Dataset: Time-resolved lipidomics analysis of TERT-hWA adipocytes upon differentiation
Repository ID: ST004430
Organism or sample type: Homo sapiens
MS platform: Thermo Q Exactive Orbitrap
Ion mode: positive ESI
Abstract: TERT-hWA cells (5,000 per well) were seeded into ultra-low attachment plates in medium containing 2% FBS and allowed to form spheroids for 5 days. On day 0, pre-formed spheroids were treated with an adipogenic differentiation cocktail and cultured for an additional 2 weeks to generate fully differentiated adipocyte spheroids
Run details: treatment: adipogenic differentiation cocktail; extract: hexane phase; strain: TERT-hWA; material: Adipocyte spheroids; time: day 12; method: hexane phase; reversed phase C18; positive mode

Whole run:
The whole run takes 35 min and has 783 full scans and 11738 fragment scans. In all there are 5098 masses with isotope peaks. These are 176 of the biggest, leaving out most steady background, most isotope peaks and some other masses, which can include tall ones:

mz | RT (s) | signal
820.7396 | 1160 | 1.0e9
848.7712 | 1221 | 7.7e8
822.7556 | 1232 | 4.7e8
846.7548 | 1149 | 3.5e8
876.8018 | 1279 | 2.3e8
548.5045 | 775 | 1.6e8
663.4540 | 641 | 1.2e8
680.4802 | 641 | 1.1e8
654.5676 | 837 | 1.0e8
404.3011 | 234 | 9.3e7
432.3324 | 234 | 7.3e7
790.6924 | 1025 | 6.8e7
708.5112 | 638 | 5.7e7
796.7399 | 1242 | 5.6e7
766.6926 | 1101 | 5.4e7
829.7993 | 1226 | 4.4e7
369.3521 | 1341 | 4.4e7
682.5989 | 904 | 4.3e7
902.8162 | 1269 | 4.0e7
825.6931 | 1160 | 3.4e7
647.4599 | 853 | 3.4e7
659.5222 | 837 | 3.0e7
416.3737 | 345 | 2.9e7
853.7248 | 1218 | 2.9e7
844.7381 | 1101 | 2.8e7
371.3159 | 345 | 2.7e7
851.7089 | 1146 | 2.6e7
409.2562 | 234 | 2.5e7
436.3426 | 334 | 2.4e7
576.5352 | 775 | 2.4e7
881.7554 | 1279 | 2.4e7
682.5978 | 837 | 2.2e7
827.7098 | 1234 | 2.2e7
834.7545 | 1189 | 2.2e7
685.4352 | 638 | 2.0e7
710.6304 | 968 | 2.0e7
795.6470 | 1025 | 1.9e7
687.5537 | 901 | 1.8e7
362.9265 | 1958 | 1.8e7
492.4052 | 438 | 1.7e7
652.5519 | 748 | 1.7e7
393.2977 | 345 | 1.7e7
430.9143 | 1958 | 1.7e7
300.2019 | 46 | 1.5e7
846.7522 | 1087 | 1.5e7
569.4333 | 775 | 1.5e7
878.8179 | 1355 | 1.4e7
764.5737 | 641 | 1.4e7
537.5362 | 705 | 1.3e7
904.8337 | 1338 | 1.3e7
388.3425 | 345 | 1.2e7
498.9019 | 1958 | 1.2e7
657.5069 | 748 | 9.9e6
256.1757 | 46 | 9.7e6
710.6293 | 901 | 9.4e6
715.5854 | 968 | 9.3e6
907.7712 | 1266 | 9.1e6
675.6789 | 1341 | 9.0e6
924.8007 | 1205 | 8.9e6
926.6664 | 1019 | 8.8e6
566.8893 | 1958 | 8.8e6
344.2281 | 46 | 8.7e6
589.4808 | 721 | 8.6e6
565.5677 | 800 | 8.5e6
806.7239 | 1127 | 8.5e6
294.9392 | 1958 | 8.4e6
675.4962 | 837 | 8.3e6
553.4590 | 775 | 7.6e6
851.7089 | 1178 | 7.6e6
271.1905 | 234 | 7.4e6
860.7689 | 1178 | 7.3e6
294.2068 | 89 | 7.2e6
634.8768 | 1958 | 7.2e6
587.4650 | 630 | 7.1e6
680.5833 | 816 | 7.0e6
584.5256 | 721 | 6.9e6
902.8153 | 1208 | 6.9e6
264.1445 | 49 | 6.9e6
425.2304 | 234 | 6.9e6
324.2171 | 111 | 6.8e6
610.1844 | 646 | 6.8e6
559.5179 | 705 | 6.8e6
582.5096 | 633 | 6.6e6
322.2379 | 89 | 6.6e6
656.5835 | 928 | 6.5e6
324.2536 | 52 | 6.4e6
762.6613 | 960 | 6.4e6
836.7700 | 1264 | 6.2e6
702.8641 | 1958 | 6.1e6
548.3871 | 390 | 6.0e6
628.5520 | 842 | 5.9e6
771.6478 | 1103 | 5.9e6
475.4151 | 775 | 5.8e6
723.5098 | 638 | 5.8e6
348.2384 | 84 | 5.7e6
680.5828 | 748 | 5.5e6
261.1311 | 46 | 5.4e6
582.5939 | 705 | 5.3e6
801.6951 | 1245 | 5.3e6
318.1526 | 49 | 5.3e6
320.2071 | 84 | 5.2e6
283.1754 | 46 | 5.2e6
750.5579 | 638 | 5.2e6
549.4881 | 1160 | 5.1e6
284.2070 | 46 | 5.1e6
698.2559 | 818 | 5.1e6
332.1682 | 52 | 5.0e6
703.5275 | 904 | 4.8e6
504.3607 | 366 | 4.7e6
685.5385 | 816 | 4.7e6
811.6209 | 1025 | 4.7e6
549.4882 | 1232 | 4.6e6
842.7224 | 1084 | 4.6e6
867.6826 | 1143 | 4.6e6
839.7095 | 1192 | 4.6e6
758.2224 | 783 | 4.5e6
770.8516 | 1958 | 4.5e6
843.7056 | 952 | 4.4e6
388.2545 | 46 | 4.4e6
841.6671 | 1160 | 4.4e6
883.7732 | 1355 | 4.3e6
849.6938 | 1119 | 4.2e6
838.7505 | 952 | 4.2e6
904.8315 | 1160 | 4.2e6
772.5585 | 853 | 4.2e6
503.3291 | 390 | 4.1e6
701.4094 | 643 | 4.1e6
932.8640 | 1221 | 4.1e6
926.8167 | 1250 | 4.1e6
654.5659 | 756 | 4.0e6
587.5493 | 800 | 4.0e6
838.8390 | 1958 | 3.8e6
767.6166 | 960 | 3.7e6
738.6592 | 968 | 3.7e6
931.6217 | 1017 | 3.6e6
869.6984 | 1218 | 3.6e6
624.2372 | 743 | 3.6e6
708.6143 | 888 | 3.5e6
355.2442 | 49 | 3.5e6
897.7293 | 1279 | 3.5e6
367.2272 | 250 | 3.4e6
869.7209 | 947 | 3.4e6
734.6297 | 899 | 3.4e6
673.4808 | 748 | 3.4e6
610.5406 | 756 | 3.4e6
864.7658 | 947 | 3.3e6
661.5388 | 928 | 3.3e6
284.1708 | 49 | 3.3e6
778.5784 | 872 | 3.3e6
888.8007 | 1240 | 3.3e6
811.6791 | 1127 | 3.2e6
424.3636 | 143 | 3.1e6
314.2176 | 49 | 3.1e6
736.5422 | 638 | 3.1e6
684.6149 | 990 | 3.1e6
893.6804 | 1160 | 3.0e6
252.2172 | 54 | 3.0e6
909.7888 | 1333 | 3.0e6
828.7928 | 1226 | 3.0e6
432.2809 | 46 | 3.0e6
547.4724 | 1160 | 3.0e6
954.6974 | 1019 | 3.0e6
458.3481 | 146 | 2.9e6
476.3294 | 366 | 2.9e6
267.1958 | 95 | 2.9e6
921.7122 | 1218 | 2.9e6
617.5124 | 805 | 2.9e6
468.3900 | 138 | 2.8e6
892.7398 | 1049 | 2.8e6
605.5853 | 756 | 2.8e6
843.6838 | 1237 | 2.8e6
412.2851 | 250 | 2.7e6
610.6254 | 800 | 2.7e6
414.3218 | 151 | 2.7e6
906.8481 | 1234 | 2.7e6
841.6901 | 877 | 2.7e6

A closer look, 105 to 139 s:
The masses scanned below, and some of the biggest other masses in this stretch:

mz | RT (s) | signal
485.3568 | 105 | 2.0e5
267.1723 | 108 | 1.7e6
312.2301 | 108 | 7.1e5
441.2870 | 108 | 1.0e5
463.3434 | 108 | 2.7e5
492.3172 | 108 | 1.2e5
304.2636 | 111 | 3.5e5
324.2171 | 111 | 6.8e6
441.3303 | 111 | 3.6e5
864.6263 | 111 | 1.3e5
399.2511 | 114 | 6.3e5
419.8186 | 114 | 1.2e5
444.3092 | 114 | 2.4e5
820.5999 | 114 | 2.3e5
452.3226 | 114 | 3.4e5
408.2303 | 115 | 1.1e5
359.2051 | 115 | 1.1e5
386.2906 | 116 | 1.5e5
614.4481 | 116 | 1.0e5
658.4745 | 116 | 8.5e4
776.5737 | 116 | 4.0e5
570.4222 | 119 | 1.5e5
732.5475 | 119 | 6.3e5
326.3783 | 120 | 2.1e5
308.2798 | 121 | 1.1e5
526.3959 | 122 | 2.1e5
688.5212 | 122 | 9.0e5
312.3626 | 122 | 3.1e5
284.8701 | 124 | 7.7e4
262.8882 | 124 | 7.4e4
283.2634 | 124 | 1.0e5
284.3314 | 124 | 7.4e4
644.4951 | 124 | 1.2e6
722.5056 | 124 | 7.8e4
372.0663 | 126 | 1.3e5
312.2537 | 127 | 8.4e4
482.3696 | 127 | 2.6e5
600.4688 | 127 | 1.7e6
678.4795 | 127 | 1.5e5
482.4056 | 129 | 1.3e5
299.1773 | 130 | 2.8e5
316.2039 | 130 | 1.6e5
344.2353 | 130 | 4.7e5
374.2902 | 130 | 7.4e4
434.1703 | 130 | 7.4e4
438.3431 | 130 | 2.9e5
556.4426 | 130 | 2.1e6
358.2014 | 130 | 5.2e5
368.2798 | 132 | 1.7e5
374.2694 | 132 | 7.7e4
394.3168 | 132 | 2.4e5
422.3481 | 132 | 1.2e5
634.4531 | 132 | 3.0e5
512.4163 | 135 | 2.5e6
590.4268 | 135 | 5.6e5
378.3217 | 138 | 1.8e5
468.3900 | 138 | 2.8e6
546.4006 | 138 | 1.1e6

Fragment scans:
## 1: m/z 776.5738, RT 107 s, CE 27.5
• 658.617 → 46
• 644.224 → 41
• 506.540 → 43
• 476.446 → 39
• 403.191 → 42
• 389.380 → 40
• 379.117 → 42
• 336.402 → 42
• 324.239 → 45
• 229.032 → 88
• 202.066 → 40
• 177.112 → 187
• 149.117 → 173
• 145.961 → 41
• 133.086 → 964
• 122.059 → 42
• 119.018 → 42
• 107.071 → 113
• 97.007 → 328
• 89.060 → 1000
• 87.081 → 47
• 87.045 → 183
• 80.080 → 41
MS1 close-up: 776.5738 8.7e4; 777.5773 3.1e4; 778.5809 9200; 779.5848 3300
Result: Ion formula probably C38H82NO14+.
Assigned peaks: 324.239 C15H34NO6+ | 177.112 C8H17O4+ | 149.117 C7H17O3+ | 133.086 C6H13O3+ | 107.071 C4H11O3+ | 89.060 C4H9O2+ | 87.081 C5H11O+ | 87.045 C4H7O2+
Chance of each structure for C38H78O14 [M+NH4]+: CCCCCCCCCCCCOCCOCCOCCOCCOCCOCCOCCOCCOCCOCCOCCOCCOCCO 42% | other 58%

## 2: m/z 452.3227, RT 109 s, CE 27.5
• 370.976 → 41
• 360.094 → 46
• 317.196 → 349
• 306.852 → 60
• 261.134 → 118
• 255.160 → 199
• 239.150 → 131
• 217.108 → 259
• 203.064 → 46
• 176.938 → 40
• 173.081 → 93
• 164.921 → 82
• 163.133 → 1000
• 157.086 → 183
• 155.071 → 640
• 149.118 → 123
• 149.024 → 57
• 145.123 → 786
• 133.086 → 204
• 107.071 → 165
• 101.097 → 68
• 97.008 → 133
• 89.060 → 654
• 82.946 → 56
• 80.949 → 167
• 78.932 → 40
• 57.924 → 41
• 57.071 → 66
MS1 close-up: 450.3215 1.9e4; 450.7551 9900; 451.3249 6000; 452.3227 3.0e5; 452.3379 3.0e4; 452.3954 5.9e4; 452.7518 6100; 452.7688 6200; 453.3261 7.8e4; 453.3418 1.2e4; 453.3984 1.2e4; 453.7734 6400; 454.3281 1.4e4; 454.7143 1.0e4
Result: Likely Bis[2-(2-butoxyethoxy)ethyl] hexandioate, CCCCOCCOCCOC(=O)CCCCC(=O)OCCOCCOCCCC (C22H42O8, [M+NH4]+).
Assigned peaks: 239.150 C10H23O6+ | 217.108 C10H17O5+ | 173.081 C8H13O4+ | 163.133 C8H19O3+ | 157.086 C8H13O3+ | 155.071 C8H11O3+ | 149.118 C7H17O3+ | 149.024 C8H5O3+ | 145.123 C8H17O2+ | 133.086 C6H13O3+ | 107.071 C4H11O3+ | 101.097 C6H13O+ | 89.060 C4H9O2+ | 57.071 C4H9+
Chance of each structure for C22H42O8 [M+NH4]+: Bis[2-(2-butoxyethoxy)ethyl] hexandioate, CCCCOCCOCCOC(=O)CCCCC(=O)OCCOCCOCCCC 70% | other 30%

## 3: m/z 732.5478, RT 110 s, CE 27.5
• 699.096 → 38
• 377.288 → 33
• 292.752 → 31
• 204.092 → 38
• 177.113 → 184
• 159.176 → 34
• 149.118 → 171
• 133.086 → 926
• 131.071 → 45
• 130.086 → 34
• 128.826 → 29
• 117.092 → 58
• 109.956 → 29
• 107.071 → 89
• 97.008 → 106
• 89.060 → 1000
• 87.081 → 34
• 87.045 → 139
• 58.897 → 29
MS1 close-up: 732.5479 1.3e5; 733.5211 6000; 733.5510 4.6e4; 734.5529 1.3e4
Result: C36H78NO13+; most likely C36H74O13 as [M+NH4]+. No structure assigned. Class: Organooxygen compounds.
Assigned peaks: 177.113 C8H17O4+ | 149.118 C7H17O3+ | 133.086 C6H13O3+ | 131.071 C6H11O3+ | 117.092 C6H13O2+ | 107.071 C4H11O3+ | 89.060 C4H9O2+ | 87.045 C4H7O2+
Chance of each structure for C36H74O13 [M+NH4]+: CCCCCCCCCCCCOCCOCCOCCOCCOCCOCCOCCOCCOCCOCCOCCOCCO 50% | other 50%

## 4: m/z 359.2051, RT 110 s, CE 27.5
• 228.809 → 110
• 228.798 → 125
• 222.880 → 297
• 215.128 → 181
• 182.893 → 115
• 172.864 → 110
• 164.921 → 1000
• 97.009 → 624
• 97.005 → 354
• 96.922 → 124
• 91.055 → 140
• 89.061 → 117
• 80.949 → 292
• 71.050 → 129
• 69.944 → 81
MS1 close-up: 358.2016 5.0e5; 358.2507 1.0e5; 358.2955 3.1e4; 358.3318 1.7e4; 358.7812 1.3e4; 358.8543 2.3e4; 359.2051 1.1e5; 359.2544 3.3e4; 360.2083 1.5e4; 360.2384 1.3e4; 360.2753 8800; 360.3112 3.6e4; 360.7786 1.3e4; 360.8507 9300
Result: Composition C21H28NO4+; not identified further. The selected precursor is its M+1 isotope peak.

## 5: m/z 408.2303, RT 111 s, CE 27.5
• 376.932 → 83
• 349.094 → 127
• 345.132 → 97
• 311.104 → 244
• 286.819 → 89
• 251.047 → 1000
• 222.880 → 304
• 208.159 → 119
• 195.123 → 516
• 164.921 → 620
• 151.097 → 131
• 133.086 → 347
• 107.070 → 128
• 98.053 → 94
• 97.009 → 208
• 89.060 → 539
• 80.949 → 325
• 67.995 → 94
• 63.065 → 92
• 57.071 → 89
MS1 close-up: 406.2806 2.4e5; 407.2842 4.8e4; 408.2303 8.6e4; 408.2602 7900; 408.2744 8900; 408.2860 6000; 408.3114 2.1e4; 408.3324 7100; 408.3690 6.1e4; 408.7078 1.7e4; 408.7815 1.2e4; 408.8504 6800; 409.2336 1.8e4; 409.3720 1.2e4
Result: Fragments with one fitting formula: 133.086 C6H13O3+, 107.070 C4H11O3+, 89.060 C4H9O2+, 57.071 C4H9+. Possible markers: 133.086 (polyethylene glycol unit), 89.060 (polyethylene glycol unit). The spectrum may be mixed.

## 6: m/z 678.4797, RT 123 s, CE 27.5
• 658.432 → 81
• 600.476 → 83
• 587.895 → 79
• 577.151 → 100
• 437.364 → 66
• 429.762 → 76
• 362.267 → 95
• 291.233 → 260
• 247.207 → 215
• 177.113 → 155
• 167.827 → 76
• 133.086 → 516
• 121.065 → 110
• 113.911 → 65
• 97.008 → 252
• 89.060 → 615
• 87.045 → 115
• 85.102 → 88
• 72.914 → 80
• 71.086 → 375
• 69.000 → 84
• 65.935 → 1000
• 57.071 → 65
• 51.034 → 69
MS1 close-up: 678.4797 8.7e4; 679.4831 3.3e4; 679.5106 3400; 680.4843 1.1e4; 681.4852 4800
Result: C35H68NO11+; most likely C35H64O11 as [M+NH4]+. No structure assigned.
Assigned peaks: 437.364 C27H49O4+ | 291.233 C19H31O2+ | 247.207 C17H27O+ | 177.113 C8H17O4+ | 133.086 C6H13O3+ | 121.065 C8H9O+ | 89.060 C4H9O2+ | 87.045 C4H7O2+ | 85.102 C6H13+ | 71.086 C5H11+ | 57.071 C4H9+
Chance of each structure for C35H64O11 [M+NH4]+: CCCCCCCCCc1ccc(OCCOCCOCCOCCOCCOCCOCCOCCOCCOCCO)cc1 49% | CCCCCCCCCc1ccccc1OCCOCCOCCOCCOCCOCCOCCOCCOCCOCCO 8% | CC(C)CCCCCCc1ccc(OCCOCCOCCOCCOCCOCCOCCOCCOCCOCCO)cc1 7% | other 36%

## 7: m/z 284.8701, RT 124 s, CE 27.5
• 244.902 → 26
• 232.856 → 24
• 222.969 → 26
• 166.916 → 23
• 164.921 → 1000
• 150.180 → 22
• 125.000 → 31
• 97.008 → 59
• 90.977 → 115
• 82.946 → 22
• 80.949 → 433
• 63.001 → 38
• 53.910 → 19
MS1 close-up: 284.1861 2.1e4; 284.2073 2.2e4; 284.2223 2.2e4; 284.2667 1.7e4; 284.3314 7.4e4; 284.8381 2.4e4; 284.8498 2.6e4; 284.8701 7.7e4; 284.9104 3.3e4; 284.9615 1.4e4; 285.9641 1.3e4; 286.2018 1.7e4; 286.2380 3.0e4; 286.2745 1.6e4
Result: Likely inorganic or metal-containing ion. The spectrum may be mixed.

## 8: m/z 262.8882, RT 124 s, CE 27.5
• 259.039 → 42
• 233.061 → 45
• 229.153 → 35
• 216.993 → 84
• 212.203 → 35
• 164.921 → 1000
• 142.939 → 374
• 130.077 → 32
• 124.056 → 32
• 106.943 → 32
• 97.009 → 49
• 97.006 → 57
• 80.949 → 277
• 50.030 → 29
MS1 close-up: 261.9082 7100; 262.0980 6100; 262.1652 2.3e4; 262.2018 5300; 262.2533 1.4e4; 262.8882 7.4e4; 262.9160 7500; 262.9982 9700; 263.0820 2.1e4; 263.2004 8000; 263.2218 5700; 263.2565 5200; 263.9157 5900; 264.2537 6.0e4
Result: Likely inorganic or metal-containing ion. The spectrum may be mixed.

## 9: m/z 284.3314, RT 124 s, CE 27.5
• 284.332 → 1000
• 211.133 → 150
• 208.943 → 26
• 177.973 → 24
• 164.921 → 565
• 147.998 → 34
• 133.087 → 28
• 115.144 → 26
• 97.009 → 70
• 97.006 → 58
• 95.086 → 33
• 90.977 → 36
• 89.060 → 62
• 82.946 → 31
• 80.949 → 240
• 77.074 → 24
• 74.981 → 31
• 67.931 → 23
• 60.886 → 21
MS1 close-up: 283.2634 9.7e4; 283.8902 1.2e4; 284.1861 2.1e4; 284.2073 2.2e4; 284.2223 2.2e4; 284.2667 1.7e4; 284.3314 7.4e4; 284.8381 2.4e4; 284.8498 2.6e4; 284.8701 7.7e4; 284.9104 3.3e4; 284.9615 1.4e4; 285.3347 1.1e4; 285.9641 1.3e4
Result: Not annotated. The spectrum may be mixed.

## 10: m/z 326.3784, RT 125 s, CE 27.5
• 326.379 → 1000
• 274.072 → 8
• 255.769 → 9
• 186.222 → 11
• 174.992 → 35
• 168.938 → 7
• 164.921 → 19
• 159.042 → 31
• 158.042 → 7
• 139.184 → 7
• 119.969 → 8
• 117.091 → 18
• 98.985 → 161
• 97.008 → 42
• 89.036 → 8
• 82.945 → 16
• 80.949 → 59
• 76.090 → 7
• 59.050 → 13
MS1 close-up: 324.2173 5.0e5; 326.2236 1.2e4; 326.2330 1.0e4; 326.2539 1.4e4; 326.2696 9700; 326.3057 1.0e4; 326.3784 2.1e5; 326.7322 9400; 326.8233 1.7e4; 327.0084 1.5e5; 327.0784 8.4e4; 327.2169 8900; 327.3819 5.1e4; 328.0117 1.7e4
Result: Fragments with one fitting formula: 117.091 C6H13O2+, 59.050 C3H7O+.

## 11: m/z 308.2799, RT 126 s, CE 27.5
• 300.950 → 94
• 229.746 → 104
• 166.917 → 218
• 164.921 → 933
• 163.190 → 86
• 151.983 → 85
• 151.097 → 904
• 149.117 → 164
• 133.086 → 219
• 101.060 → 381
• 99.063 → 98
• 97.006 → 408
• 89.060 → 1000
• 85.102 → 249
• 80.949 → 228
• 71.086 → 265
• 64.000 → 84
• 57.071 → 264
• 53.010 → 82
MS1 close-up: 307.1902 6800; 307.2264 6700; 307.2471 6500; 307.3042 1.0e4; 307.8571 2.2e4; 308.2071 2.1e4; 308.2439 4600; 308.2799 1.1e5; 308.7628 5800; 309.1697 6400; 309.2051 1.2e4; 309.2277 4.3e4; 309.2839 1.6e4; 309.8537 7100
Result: C16H38NO4+; most likely C16H34O4 as [M+NH4]+. No structure assigned.
Assigned peaks: 151.097 C6H15O4+ | 149.117 C7H17O3+ | 101.060 C5H9O2+ | 85.102 C6H13+ | 71.086 C5H11+ | 57.071 C4H9+
Chance of each structure for C16H34O4 [M+NH4]+: 2-[2-(2-decoxyethoxy)ethoxy]ethanol, CCCCCCCCCCOCCOCCOCCO 22% | 2-[2-(2-decan-2-yloxyethoxy)ethoxy]ethanol, CCCCCCCCC(C)OCCOCCOCCO 16% | 2-[2-[2-(3-methylnonoxy)ethoxy]ethoxy]ethanol, CCCCCCC(C)CCOCCOCCOCCO 3% | 2-[2-(2-decan-3-yloxyethoxy)ethoxy]ethanol, CCCCCCCC(CC)OCCOCCOCCO 3% | other 56%

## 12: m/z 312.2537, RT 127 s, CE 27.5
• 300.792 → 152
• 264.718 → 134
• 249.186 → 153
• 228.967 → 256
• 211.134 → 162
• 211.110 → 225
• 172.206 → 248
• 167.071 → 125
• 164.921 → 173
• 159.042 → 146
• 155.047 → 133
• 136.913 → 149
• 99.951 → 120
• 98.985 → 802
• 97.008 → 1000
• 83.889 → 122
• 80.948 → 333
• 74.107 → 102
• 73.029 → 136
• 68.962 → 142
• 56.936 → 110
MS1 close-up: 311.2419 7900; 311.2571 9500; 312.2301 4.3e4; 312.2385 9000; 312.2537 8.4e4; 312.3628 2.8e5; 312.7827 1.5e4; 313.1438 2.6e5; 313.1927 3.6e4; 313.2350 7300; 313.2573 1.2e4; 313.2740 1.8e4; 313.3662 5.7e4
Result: Fragments with one fitting formula: 172.206 C11H26N+, 73.029 C3H5O2+. The spectrum may be mixed.

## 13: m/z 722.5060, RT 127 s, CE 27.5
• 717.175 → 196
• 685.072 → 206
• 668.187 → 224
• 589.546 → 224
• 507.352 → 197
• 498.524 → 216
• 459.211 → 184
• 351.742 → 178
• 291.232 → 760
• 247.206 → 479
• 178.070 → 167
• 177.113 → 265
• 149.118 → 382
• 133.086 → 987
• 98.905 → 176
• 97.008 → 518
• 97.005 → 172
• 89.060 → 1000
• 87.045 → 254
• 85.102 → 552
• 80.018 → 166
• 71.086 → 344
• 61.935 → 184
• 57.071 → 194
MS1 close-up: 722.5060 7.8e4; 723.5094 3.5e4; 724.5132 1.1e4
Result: Tentatively CCCCCCCCCc1ccc(OCCOCCOCCOCCOCCOCCOCCOCCOCCOCCOCCO)cc1 (C37H68O12, [M+NH4]+).
Assigned peaks: 291.232 C19H31O2+ | 247.206 C17H27O+ | 177.113 C8H17O4+ | 149.118 C7H17O3+ | 133.086 C6H13O3+ | 89.060 C4H9O2+ | 87.045 C4H7O2+ | 85.102 C6H13+ | 71.086 C5H11+ | 57.071 C4H9+
Chance of each structure for C37H68O12 [M+NH4]+: CCCCCCCCCc1ccc(OCCOCCOCCOCCOCCOCCOCCOCCOCCOCCOCCO)cc1 59% | other 41%

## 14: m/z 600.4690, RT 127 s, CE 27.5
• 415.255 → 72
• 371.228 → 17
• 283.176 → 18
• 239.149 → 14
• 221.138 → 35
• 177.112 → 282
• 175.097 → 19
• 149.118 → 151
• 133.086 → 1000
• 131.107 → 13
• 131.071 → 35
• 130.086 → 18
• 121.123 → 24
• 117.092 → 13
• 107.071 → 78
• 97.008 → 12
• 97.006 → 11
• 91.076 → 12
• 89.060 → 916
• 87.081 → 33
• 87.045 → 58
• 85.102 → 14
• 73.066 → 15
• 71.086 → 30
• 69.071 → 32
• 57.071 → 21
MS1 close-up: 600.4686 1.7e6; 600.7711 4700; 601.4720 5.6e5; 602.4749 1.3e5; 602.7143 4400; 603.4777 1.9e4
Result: [M+NH4]+ of C30H62O10; probably Polidocanol, CCCCCCCCCCCCOCCOCCOCCOCCOCCOCCOCCOCCOCCO or a near isomer.
Assigned peaks: 415.255 C18H39O10+ | 177.112 C8H17O4+ | 149.118 C7H17O3+ | 133.086 C6H13O3+ | 107.071 C4H11O3+ | 89.060 C4H9O2+ | 87.045 C4H7O2+

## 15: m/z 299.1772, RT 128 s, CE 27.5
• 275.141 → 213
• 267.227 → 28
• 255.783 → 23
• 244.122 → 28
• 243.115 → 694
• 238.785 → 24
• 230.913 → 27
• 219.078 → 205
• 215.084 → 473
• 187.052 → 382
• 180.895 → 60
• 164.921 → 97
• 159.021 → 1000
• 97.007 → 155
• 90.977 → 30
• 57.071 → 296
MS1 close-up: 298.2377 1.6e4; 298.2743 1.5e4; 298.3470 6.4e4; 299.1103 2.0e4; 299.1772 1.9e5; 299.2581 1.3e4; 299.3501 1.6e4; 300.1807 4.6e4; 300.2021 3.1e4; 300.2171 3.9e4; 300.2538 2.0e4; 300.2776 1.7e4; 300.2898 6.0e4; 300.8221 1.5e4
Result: C16H28O3P+; most likely C16H27O3P as [M+H]+. No structure assigned. Class: Benzene and substituted derivatives.
Assigned peaks: 243.115 C12H20O3P+ (loss of C4H8) | 215.084 C10H16O3P+ (loss of C6H12) | 187.052 C8H12O3P+ | 159.021 C6H8O3P+ | 57.071 C4H9+
Chance of each structure for C16H27O3P [M+H]+: (2,4-ditert-butylphenyl) ethyl hydrogen phosphite, CCOP(O)Oc1ccc(C(C)(C)C)cc1C(C)(C)C 18% | other 82%

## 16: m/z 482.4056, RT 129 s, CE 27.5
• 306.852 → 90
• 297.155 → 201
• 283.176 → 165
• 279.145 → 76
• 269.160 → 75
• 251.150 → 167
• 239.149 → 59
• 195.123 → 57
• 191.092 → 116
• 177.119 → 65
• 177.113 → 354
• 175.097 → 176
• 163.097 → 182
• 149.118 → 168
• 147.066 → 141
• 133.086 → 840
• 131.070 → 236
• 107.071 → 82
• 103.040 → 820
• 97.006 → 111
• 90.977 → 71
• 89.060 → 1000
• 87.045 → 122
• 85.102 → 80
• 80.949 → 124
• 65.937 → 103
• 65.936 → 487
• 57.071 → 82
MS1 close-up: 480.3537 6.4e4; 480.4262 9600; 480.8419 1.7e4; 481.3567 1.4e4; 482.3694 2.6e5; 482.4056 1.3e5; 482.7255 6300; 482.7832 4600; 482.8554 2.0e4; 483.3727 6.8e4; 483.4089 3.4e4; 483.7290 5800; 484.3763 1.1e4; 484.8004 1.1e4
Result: Ion formula probably C25H56NO7+. The spectrum may be mixed.
Assigned peaks: 283.176 C12H27O7+ | 269.160 C11H25O7+ | 251.150 C11H23O6+ | 239.149 C10H23O6+ | 195.123 C8H19O5+ | 191.092 C8H15O5+ | 175.097 C8H15O4+ | 163.097 C7H15O4+ | 149.118 C7H17O3+ | 147.066 C6H11O4+ | 131.070 C6H11O3+ | 107.071 C4H11O3+ | 103.040 C4H7O3+ | 87.045 C4H7O2+ | 85.102 C6H13+ | 57.071 C4H9+
Chance of each structure for C25H52O7 [M+NH4]+: CCCCCCCCCCCCCOCCOCCOCCOCCOCCOCCO 26% | CCCCCCCCCCCC(C)OCCOCCOCCOCCOCCOCCO (in silico) 3% | other 71%

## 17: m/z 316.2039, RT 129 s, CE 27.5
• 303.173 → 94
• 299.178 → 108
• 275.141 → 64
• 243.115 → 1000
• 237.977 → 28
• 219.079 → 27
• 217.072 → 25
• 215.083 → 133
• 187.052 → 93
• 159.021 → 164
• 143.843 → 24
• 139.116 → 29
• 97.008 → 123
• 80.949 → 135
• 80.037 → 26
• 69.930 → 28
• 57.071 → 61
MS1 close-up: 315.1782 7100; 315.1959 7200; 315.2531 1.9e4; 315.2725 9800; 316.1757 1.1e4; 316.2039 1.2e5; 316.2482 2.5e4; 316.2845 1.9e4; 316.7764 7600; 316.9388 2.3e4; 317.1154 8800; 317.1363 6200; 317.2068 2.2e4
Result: Elutes with scan 15, and the two masses fit one molecule, C16H27O3P, as [M+H]+ there and [M+NH4]+ here. So this ion is probably C16H31NO3P+.
Assigned peaks: 299.178 C16H28O3P+ (loss of NH3) | 243.115 C12H20O3P+ (loss of C4H11N) | 215.083 C10H16O3P+ | 187.052 C8H12O3P+ | 159.021 C6H8O3P+ | 57.071 C4H9+

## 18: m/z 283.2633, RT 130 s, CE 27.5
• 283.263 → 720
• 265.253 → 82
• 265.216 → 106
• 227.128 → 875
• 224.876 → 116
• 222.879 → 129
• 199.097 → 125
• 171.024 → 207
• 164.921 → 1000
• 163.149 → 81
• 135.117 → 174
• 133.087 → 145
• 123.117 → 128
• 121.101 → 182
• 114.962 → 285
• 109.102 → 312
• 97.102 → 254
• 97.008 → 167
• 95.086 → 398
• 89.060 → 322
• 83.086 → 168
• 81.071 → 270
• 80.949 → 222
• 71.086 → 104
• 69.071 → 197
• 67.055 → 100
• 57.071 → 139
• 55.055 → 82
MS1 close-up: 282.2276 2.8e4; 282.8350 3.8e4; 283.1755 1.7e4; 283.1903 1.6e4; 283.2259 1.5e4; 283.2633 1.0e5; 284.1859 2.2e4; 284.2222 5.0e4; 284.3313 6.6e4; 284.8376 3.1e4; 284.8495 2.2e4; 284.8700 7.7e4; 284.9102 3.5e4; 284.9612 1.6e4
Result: C18H35O2+; most likely C18H34O2 as [M+H]+. No structure assigned.

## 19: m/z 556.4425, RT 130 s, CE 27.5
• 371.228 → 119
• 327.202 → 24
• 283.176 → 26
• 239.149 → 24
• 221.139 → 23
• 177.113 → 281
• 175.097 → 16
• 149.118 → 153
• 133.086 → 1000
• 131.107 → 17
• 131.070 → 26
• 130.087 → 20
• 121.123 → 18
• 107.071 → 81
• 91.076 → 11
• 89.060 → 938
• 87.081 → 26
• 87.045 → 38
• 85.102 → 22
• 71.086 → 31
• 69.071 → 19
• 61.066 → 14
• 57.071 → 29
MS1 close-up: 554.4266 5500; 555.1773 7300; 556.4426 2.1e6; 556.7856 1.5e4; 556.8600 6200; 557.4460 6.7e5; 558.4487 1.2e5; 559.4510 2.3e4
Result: [M+NH4]+ of C28H58O9; probably Octaethylene glycol monododecyl ether, CCCCCCCCCCCCOCCOCCOCCOCCOCCOCCOCCOCCO or a near isomer.
Assigned peaks: 371.228 C16H35O9+ | 177.113 C8H17O4+ | 149.118 C7H17O3+ | 133.086 C6H13O3+ | 107.071 C4H11O3+ | 89.060 C4H9O2+

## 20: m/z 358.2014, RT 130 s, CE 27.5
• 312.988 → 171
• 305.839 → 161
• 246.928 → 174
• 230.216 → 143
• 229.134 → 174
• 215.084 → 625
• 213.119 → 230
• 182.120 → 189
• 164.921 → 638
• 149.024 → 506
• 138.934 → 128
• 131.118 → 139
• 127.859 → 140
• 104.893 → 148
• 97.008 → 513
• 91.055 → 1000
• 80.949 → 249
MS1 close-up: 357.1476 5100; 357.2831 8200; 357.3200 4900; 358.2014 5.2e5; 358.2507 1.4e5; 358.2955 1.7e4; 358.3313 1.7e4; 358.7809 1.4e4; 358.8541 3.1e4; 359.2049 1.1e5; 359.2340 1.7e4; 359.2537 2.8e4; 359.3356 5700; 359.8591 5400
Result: Ion formula probably C21H28NO4+. Much of the strong signal is not assigned to this ion.

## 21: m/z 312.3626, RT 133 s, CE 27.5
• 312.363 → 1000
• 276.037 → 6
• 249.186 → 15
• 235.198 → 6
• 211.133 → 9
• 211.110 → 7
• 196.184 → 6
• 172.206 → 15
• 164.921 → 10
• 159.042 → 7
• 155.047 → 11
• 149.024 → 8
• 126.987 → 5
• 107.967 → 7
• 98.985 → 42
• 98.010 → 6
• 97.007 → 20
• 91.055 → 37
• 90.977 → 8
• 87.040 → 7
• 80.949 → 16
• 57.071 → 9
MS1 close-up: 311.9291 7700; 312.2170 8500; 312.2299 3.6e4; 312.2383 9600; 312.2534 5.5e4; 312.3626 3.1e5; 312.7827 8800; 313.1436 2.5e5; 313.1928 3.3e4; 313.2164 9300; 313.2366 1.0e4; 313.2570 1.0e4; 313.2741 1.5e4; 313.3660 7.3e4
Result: Fragments with one fitting formula: 172.206 C11H26N+, 91.055 C7H7+, 57.071 C4H9+. Possible markers: 91.055 (benzyl or tropylium).

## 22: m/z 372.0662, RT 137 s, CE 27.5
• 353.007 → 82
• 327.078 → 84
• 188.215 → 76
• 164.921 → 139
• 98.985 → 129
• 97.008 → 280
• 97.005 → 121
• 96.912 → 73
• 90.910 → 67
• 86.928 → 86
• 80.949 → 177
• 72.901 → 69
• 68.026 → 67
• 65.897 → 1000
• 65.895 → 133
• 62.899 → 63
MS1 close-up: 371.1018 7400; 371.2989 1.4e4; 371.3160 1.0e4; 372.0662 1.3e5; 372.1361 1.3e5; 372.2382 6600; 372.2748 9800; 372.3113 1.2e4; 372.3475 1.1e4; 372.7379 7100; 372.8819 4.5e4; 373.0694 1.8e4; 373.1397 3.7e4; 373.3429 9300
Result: Likely inorganic or metal-containing ion. The spectrum may be mixed.

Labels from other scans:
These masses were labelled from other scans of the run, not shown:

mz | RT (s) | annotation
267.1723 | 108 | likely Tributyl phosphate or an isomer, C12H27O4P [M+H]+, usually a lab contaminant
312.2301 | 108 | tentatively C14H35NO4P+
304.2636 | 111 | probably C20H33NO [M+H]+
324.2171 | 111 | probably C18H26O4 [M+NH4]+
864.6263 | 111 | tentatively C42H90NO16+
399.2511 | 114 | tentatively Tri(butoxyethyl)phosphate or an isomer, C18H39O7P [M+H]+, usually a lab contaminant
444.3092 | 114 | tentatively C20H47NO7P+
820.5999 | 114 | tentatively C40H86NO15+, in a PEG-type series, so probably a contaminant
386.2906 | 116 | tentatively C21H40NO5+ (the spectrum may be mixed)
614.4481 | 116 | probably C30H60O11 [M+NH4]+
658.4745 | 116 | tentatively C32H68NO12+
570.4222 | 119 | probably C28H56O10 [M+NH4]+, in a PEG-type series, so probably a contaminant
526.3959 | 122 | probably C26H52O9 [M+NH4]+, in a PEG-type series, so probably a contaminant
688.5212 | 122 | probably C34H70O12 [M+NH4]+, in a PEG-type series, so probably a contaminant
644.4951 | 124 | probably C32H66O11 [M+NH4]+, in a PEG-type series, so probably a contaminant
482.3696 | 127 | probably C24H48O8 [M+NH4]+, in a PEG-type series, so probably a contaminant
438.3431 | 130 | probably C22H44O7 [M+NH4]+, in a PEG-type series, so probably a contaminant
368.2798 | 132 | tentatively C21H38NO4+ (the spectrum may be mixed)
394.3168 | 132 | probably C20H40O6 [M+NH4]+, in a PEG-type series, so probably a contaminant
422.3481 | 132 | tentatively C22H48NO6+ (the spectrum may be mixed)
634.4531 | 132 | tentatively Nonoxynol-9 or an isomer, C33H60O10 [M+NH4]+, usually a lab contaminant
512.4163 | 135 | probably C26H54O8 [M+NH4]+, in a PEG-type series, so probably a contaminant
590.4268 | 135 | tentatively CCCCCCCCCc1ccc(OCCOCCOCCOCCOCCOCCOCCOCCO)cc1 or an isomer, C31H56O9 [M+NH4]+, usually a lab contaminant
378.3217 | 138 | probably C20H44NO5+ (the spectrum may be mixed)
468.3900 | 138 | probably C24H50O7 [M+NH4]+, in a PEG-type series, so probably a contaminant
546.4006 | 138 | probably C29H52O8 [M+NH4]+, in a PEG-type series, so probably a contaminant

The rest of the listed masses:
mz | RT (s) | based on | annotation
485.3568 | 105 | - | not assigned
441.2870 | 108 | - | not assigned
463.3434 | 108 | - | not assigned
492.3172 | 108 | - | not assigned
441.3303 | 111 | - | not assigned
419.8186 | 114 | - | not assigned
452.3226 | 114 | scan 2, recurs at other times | likely Bis[2-(2-butoxyethoxy)ethyl] hexandioate, C22H42O8 [M+NH4]+, usually a lab contaminant (perhaps background, or a peak's tail)
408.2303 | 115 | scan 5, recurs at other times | not assigned (perhaps background, or a peak's tail)
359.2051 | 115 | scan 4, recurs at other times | perhaps an isotope peak of C21H28NO4+ (perhaps background, or a peak's tail)
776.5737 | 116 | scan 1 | tentatively C38H82NO14+, in a PEG-type series, so probably a contaminant
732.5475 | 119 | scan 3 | probably C36H74O13 [M+NH4]+, in a PEG-type series, so probably a contaminant
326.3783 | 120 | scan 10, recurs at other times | not assigned (perhaps background, or a peak's tail)
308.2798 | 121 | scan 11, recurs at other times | probably C16H34O4 [M+NH4]+ (perhaps background, or a peak's tail)
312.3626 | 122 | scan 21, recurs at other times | not assigned (perhaps background, or a peak's tail)
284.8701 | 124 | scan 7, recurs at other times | probably an inorganic or metal-containing ion (perhaps background, or a peak's tail)
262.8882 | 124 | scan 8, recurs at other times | probably an inorganic or metal-containing ion (perhaps background, or a peak's tail)
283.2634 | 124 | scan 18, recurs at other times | probably C18H34O2 [M+H]+ (perhaps background, or a peak's tail)
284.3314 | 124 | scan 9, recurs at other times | not assigned (perhaps background, or a peak's tail)
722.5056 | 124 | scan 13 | tentatively CCCCCCCCCc1ccc(OCCOCCOCCOCCOCCOCCOCCOCCOCCOCCOCCO)cc1, C37H68O12 [M+NH4]+, usually a lab contaminant
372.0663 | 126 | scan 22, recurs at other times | probably an inorganic or metal-containing ion (perhaps background, or a peak's tail)
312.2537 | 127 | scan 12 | not assigned
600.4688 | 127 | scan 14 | likely Polidocanol or an isomer, C30H62O10 [M+NH4]+, usually a lab contaminant
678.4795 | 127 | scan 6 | probably C35H64O11 [M+NH4]+, in a PEG-type series, so probably a contaminant
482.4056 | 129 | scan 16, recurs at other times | tentatively C25H56NO7+ (the spectrum may be mixed) (perhaps background, or a peak's tail)
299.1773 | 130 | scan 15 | probably C16H27O3P [M+H]+
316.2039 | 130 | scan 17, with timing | probably [M+NH4]+ of the molecule that gives 299.1773 (C16H27O3P)
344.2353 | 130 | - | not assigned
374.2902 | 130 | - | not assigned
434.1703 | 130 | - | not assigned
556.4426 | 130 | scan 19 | likely Octaethylene glycol monododecyl ether or an isomer, C28H58O9 [M+NH4]+, usually a lab contaminant
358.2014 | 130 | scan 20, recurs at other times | tentatively C21H28NO4+ (the spectrum may be mixed) (perhaps background, or a peak's tail)
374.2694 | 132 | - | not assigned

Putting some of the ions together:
- At 130 s, 2 masses probably come from one molecule, C16H27O3P: 299.1773 [M+H]+ and 316.2039 [M+NH4]+.